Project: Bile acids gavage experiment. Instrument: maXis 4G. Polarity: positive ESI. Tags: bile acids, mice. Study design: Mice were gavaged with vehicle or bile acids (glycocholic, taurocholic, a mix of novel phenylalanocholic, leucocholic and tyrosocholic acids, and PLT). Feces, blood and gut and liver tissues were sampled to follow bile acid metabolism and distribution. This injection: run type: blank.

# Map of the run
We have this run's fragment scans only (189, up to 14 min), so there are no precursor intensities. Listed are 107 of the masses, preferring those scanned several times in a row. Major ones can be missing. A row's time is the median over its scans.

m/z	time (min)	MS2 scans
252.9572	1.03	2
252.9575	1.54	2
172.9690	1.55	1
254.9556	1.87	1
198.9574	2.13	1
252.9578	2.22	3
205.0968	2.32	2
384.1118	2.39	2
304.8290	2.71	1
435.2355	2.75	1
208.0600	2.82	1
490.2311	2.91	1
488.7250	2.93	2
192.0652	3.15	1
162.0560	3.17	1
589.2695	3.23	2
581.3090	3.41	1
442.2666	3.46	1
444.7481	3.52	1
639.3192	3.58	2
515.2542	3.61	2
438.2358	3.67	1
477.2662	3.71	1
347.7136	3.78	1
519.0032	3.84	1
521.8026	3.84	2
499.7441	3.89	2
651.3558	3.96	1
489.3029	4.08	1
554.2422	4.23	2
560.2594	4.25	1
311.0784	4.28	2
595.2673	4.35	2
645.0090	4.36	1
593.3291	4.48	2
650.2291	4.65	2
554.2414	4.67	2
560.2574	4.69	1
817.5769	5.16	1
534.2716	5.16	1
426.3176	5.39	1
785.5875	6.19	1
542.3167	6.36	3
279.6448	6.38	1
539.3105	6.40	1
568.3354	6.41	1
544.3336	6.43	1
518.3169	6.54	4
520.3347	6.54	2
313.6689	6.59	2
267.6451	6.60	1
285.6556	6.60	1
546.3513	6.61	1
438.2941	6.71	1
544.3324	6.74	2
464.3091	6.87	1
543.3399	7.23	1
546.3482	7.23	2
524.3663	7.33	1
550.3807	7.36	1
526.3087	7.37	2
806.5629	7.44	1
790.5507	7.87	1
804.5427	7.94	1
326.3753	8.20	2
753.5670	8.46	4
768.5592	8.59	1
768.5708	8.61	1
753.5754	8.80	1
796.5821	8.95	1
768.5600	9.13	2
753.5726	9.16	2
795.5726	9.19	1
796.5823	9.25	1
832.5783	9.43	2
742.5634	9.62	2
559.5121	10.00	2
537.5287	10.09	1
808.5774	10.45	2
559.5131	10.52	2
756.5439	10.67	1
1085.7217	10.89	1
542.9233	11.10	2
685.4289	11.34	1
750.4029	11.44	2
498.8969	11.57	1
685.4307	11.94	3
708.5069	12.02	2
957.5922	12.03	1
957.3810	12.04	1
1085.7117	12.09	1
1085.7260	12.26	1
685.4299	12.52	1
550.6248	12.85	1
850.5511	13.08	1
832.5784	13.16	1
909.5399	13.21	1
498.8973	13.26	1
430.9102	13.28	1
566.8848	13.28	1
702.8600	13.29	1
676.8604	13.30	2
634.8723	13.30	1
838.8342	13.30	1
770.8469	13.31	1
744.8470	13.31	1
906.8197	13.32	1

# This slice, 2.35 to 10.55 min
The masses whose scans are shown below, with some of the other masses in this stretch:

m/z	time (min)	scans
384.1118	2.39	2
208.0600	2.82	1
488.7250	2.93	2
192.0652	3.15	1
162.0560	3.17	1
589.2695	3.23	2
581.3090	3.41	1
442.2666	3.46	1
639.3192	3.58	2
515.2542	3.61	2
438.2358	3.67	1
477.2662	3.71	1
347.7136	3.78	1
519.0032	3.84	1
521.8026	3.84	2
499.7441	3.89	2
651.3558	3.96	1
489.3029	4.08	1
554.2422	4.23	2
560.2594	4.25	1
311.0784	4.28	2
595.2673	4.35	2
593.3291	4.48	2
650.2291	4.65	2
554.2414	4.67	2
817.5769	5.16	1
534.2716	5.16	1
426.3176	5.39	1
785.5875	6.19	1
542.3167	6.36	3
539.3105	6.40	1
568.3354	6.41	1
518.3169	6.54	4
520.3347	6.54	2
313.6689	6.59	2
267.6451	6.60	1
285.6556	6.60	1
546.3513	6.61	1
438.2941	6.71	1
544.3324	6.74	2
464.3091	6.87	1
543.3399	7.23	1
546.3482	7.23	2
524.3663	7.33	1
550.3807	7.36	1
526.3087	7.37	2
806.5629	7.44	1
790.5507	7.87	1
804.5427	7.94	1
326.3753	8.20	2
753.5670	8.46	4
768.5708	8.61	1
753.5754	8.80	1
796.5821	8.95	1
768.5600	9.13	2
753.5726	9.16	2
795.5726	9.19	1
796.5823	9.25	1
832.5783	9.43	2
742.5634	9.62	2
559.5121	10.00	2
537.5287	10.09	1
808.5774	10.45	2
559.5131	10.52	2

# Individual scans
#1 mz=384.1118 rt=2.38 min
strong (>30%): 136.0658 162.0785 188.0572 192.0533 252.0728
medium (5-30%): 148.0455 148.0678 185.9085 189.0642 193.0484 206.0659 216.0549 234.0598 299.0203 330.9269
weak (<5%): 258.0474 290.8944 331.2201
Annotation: [M+H]+ of C14H17N5O8: S-N6-succinyladenosine, O=C(O)CC(Nc1ncnc2c1ncn2C1OC(CO)C(O)C1O)C(=O)O. Likely class: Purine nucleosides.
Assigned peaks: m/z 258.0474 C7H8N5O6+ | m/z 252.0728 C9H10N5O4+ (piece *n1cnc2c(NC(CC(=O)O)C(=O)O)ncnc21) | m/z 206.0659 C7H12NO6+ | m/z 188.0572 C8H6N5O+ | m/z 162.0785 C7H8N5+
Ranked candidates for C14H17N5O8 [M+H]+: S-N6-succinyladenosine, O=C(O)CC(Nc1ncnc2c1ncn2C1OC(CO)C(O)C1O)C(=O)O (92%) | not listed (8%)

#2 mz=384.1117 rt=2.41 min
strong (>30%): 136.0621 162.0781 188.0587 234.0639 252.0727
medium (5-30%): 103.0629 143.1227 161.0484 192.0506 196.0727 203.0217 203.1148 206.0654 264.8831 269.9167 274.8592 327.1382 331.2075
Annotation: Level 3: C14H17N5O8 | [M+H]+ | S-N6-succinyladenosine or isomer | O=C(O)CC(Nc1ncnc2c1ncn2C1OC(CO)C(O)C1O)C(=O)O. Belongs to Nucleosides, nucleotides, and analogues / Purine nucleosides.
Assigned peaks: m/z 252.0727 C9H10N5O4+ | m/z 206.0654 C7H12NO6+ | m/z 188.0587 C10H8N2O2+• | m/z 162.0781 C7H8N5+ | m/z 136.0621 C5H6N5+

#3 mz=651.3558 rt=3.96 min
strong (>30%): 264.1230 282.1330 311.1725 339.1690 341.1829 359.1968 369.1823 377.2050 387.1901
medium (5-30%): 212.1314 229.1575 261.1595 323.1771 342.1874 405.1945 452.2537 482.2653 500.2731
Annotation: Ion C32H51N4O10+, likely [M+H]+ of C32H50N4O10; structure open. Likely class: Carboxylic acids and derivatives.
Assigned peaks: m/z 405.1945 C22H29O7+ | m/z 369.1823 C21H25N2O4+ | m/z 359.1968 C20H27N2O4+ | m/z 323.1771 C20H23N2O2+ | m/z 282.1330 C14H20NO5+ | m/z 264.1230 C14H18NO4+ | m/z 261.1595 C15H21N2O2+ | m/z 212.1314 C14H16N2+•
Ranked candidates for C32H50N4O10 [M+H]+: CC(C)CC(NC(=O)C(Cc1ccccc1)NCC(=O)C(O)C(O)C(O)CO)C(=O)NC(CC(C)C)C(=O)N1CCCC1C(=O)O (in silico) (18%) | not listed (82%)

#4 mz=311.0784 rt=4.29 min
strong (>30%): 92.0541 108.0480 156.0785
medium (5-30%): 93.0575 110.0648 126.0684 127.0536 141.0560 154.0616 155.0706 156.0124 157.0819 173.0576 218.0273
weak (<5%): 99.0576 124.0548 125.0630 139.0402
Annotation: C12H14N4O4S, seen as [M+H]+. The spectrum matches Sulfadimethoxine, COc1cc(NS(=O)(=O)c2ccc(N)cc2)nc(OC)n1 (MSI level 2). Isomers are not excluded. Class: Benzene and substituted derivatives.
Assigned peaks: m/z 218.0273 C11H8NO2S+ (loss of CH7N3O2) | m/z 173.0576 C9H7N3O+• | m/z 156.0124 C6H6NO2S+ (piece *S(=O)(=O)c1ccc(N)cc1) | m/z 155.0706 C8H11O3+ | m/z 154.0616 C6H8N3O2+ (piece *Nc1cc(OC)nc(OC)n1) | m/z 141.0560 C7H9O3+ | m/z 127.0536 C10H7+ | m/z 108.0480 C3H10NOS+ | m/z 92.0541 C3H10NS+

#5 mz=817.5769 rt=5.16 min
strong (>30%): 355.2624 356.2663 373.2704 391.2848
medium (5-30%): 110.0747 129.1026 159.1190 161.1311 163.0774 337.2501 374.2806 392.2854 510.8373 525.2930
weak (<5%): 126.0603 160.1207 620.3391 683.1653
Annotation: The ion is C48H81O10+. A better scan would help confirm this.

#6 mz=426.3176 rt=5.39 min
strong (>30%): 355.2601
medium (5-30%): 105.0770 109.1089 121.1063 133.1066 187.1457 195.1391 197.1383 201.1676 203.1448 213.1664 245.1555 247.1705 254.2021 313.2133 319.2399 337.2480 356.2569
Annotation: The ion is C24H44NO5+. A better scan would help confirm this.

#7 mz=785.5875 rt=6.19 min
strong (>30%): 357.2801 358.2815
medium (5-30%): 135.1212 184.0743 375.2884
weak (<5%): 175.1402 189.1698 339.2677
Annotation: The ion is C48H81O8+. Likely class: Steroids and steroid derivatives.
Assigned peaks: m/z 375.2884 C24H39O3+ | m/z 357.2801 C24H37O2+ | m/z 339.2677 C24H35O+

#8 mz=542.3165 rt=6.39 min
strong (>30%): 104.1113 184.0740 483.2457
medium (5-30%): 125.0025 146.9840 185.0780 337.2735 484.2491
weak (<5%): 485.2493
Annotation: Best ion formula, uncertain: C26H50NNaO7P+. Likely class: Glycerophospholipids.
Assigned peaks: m/z 483.2457 C23H41NaO7P+ (loss of C3H9N) | m/z 146.9840 C4H4O4P+

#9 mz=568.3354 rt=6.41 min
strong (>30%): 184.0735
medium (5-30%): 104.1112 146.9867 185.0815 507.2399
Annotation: Tentatively the lipid LPC 22:6 (C30H50NO7P, [M+H]+). A better scan would help confirm this.
Assigned peaks: m/z 185.0815 C9H13O4+ | m/z 184.0735 C5H15NO4P+

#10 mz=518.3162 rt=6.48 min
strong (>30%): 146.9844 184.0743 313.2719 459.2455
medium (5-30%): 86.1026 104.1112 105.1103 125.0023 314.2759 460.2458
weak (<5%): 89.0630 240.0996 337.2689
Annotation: The ion is C24H50NNaO7P+. Likely class: Glycerophospholipids.
Assigned peaks: m/z 460.2458 C20H40NNaO7P+ (loss of C4H10) | m/z 459.2455 C21H41NaO7P+ (loss of C3H9N) | m/z 313.2719 C19H37O3+ | m/z 146.9844 C4H4O4P+

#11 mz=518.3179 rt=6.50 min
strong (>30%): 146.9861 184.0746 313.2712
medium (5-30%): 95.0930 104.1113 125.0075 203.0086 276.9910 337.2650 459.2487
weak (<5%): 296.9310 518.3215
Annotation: The ion is C24H50NNaO7P+. Likely class: Glycerophospholipids.
Assigned peaks: m/z 518.3215 precursor | m/z 459.2487 C21H41NaO7P+ (loss of C3H9N) | m/z 203.0086 C5H9NaO5P+

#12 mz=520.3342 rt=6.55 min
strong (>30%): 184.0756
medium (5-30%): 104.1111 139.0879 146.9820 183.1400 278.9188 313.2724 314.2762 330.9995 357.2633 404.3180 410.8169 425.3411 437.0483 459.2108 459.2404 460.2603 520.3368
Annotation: Best ion formula, uncertain: C26H51NO7P+. Likely class: Glycerophospholipids.
Assigned peaks: m/z 520.3368 precursor | m/z 404.3180 C25H42NO3+ | m/z 313.2724 C19H37O3+ | m/z 184.0756 C12H10NO+

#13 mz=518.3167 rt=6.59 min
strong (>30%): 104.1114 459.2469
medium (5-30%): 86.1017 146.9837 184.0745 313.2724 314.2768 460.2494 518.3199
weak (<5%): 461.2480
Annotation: [M+Na]+ of LPC 16:0, C24H50NO7P.
Assigned peaks: m/z 518.3199 precursor | m/z 459.2469 C21H41NaO7P+ (loss of C3H9N) | m/z 313.2724 C19H37O3+ | m/z 146.9837 C4H4O4P+

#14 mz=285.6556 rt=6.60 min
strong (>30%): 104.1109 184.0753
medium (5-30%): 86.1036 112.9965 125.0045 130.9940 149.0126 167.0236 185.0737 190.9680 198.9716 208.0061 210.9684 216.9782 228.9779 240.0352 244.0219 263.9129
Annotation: Likely inorganic or metal-containing ion. A better scan would help confirm this.

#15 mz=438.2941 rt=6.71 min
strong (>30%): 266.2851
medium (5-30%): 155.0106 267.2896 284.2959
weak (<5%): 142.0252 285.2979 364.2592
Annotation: Ion C21H45NO6P+, likely [M+H]+ of C21H44NO6P; structure open. A better scan would help confirm this.
Assigned peaks: m/z 364.2592 C18H39NO4P+ (loss of C3H6O2) | m/z 284.2959 C18H38NO+ | m/z 266.2851 C18H36N+ | m/z 155.0106 C3H8O5P+

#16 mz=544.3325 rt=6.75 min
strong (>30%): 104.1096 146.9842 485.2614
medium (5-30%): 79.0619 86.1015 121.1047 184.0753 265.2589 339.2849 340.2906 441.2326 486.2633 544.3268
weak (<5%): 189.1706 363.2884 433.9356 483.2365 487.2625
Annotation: Ion C26H52NNaO7P+, likely [M+Na]+ of C26H52NO7P; structure open. Likely class: Glycerophospholipids.
Assigned peaks: m/z 485.2614 C23H43NaO7P+ (loss of C3H9N) | m/z 339.2849 C19H40NaO3+ | m/z 184.0753 C12H10NO+ | m/z 146.9842 C4H4O4P+

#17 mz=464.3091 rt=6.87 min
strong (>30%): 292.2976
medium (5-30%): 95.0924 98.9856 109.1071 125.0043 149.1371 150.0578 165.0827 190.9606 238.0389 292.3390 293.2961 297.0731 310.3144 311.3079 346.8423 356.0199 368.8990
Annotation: Best ion formula, uncertain: C23H47NO6P+.

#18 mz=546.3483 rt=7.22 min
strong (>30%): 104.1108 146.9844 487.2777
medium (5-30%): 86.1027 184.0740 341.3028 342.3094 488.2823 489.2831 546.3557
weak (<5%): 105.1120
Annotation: Best ion formula, uncertain: C28H53NO7P+. A better scan would help confirm this.

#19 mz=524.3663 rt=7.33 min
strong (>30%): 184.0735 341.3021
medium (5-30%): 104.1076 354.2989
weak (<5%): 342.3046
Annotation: Lipid: LPC 18:0 (C26H54NO7P, [M+H]+).
Assigned peaks: m/z 354.2989 C21H40NO3+ | m/z 184.0735 C5H15NO4P+ | m/z 104.1076 C5H14NO+

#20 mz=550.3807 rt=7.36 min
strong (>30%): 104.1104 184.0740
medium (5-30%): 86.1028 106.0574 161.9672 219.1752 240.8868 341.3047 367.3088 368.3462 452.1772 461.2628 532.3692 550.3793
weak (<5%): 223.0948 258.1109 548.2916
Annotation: [M+H]+ of LPC 20:1, C28H56NO7P.
Assigned peaks: m/z 341.3047 C21H41O3+ | m/z 219.1752 C15H23O+ | m/z 184.0740 C5H15NO4P+

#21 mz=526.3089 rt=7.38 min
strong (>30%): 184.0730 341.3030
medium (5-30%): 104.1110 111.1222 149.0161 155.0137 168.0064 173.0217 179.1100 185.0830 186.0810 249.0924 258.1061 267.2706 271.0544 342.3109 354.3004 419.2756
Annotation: Tentatively the lipid LPS 18:0 (C24H48NO9P, [M+H]+).
Assigned peaks: m/z 354.3004 C21H40NO3+ | m/z 341.3030 C21H41O3+ | m/z 267.2706 C18H35O+ | m/z 249.0924 C17H13O2+ | m/z 184.0730 C5H15NO4P+ | m/z 173.0217 C3H10O6P+ | m/z 168.0064 C3H7NO5P+

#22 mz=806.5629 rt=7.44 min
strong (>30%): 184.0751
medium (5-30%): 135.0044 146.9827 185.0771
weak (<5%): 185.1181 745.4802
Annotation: Ion C46H81NO8P+, likely [M+H]+ of C46H80NO8P; structure open. Likely class: Glycerophospholipids.
Assigned peaks: m/z 185.1181 C10H17O3+ | m/z 184.0751 C12H10NO+

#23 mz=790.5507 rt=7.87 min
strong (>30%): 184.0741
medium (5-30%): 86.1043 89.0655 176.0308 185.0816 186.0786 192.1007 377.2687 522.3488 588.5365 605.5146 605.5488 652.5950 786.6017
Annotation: Ion C42H81NO10P+, likely [M+H]+ of C42H80NO10P; structure open. Likely class: Glycerophospholipids.
Assigned peaks: m/z 605.5488 C39H73O4+ | m/z 605.5146 C38H69O5+ | m/z 588.5365 C38H70NO3+ | m/z 377.2687 C23H37O4+ | m/z 192.1007 C11H14NO2+ | m/z 185.0816 C9H13O4+ | m/z 184.0741 C5H15NO4P+ | m/z 176.0308 C2H11NO6P+

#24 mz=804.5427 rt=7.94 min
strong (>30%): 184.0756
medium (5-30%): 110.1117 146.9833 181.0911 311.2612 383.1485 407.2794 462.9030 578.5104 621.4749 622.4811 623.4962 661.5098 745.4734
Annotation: Ion C46H79NO8P+, likely [M+H]+ of C46H78NO8P; structure open. Likely class: Glycerophospholipids.
Assigned peaks: m/z 407.2794 C24H39O5+ | m/z 184.0756 C12H10NO+ | m/z 146.9833 C4H4O4P+

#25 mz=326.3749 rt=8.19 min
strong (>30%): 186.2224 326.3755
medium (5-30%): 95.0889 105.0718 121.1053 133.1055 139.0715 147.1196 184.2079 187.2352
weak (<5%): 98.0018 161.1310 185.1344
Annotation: Ranked ion formulas (unconfirmed): C22H48N+, score 0.14. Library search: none.

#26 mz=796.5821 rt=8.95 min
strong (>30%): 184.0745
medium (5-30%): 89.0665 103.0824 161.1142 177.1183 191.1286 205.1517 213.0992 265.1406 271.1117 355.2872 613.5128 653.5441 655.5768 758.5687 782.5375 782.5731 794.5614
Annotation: The ion is C45H83NO8P+. Likely class: Glycerophospholipids.
Assigned peaks: m/z 782.5731 C44H81NO8P+ (loss of CH2) | m/z 758.5687 C42H81NO8P+ (loss of C3H2) | m/z 655.5768 C40H80O4P+ | m/z 213.0992 C10H15NO4+• | m/z 191.1286 C9H19O4+ | m/z 184.0745 C5H15NO4P+

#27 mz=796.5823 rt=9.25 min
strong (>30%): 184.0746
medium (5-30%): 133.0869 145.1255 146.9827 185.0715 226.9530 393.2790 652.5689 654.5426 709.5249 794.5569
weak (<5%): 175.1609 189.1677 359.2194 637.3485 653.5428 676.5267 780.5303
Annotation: Best ion formula, uncertain: C45H83NO8P+.
Assigned peaks: m/z 359.2194 C15H36O7P+

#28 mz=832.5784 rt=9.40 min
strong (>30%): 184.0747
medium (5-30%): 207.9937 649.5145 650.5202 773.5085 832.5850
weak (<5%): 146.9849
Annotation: Likely the lipid PC 40:7 (C48H82NO8P, [M+H]+).
Assigned peaks: m/z 832.5850 precursor | m/z 773.5085 C45H74O8P+ (loss of C3H9N) | m/z 146.9849 C4H4O4P+

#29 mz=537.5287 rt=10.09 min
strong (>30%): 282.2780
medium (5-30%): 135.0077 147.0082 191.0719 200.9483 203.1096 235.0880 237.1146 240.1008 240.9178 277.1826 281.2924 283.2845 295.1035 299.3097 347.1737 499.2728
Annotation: Ion C34H69N2O2+, likely [M+H]+ of C34H68N2O2; structure open. A better scan would help confirm this.
Assigned peaks: m/z 282.2780 C18H36NO+
Ranked candidates for C34H68N2O2 [M+H]+: N-[2-(hexadecanoylamino)ethyl]hexadecanamide, CCCCCCCCCCCCCCCC(=O)NCCNC(=O)CCCCCCCCCCCCCCC (45%) | not listed (55%)

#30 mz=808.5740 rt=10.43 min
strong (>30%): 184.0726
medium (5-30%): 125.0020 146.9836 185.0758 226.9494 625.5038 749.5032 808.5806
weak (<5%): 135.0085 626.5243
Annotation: Best ion formula, uncertain: C46H83NO8P+. Likely class: Glycerophospholipids. A better scan would help confirm this.
Assigned peaks: m/z 808.5806 precursor | m/z 626.5243 C37H73NO4P+ | m/z 184.0726 C5H15NO4P+ | m/z 146.9836 C4H4O4P+

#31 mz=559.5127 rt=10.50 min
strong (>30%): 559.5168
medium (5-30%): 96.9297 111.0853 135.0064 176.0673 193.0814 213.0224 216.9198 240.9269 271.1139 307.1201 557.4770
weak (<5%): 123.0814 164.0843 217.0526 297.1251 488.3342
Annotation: Best ion formula, uncertain: C34H68N2NaO2+. Another ion of the same compound would help confirm this.

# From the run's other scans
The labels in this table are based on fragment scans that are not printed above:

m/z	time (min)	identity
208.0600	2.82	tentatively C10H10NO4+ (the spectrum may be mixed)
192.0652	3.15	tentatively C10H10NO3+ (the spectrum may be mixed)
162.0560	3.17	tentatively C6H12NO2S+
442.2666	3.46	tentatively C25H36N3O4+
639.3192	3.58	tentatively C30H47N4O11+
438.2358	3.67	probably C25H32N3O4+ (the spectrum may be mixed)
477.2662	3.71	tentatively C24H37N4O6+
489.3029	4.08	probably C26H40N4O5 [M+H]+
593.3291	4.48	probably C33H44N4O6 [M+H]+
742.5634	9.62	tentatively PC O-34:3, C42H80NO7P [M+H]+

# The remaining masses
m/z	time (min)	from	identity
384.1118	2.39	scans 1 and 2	S-N6-succinyladenosine, C14H17N5O8 [M+H]+
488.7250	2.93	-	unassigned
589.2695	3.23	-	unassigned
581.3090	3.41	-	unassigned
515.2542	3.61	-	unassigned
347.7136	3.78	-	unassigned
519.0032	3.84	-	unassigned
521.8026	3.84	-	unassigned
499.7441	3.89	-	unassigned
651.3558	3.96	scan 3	probably C32H50N4O10 [M+H]+
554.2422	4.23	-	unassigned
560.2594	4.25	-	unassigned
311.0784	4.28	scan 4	putatively Sulfadimethoxine, C12H14N4O4S [M+H]+, often an added standard
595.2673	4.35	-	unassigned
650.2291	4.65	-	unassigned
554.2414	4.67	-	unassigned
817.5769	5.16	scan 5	probably C48H81O10+
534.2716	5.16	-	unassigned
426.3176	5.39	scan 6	probably C24H44NO5+
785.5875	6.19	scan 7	C48H81O8+
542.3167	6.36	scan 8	tentatively C26H50NNaO7P+
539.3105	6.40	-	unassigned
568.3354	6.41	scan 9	tentatively LPC 22:6, C30H50NO7P [M+H]+
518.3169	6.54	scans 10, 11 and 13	LPC 16:0, C24H50NO7P [M+Na]+
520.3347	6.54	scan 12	tentatively C26H51NO7P+
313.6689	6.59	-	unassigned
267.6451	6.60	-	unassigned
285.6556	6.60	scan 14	probably an inorganic or metal-containing ion
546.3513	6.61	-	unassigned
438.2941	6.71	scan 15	probably C21H44NO6P [M+H]+
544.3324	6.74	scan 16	probably C26H52NO7P [M+Na]+
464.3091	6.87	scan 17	tentatively C23H47NO6P+
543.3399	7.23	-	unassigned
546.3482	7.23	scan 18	tentatively C28H53NO7P+
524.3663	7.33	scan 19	LPC 18:0, C26H54NO7P [M+H]+
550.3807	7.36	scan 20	LPC 20:1, C28H56NO7P [M+H]+
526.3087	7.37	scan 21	tentatively LPS 18:0, C24H48NO9P [M+H]+
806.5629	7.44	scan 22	probably C46H80NO8P [M+H]+
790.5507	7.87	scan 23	probably C42H80NO10P [M+H]+
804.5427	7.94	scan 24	probably C46H78NO8P [M+H]+
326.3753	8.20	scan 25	unassigned
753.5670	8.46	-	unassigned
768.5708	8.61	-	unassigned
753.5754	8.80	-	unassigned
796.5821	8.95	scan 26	C45H83NO8P+
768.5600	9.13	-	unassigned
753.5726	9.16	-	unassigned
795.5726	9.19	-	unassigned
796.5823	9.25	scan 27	tentatively C45H83NO8P+
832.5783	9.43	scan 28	likely PC 40:7, C48H82NO8P [M+H]+
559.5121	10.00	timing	probably [M+Na]+ of the molecule that gives 537.5287 (C34H68N2O2)
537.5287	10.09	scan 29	probably C34H68N2O2 [M+H]+
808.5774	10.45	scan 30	tentatively C46H83NO8P+
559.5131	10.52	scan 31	tentatively C34H68N2NaO2+

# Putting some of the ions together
- At 10.09 min, 2 masses probably come from one molecule, C34H68N2O2: 537.5287 [M+H]+ and 559.5121 [M+Na]+.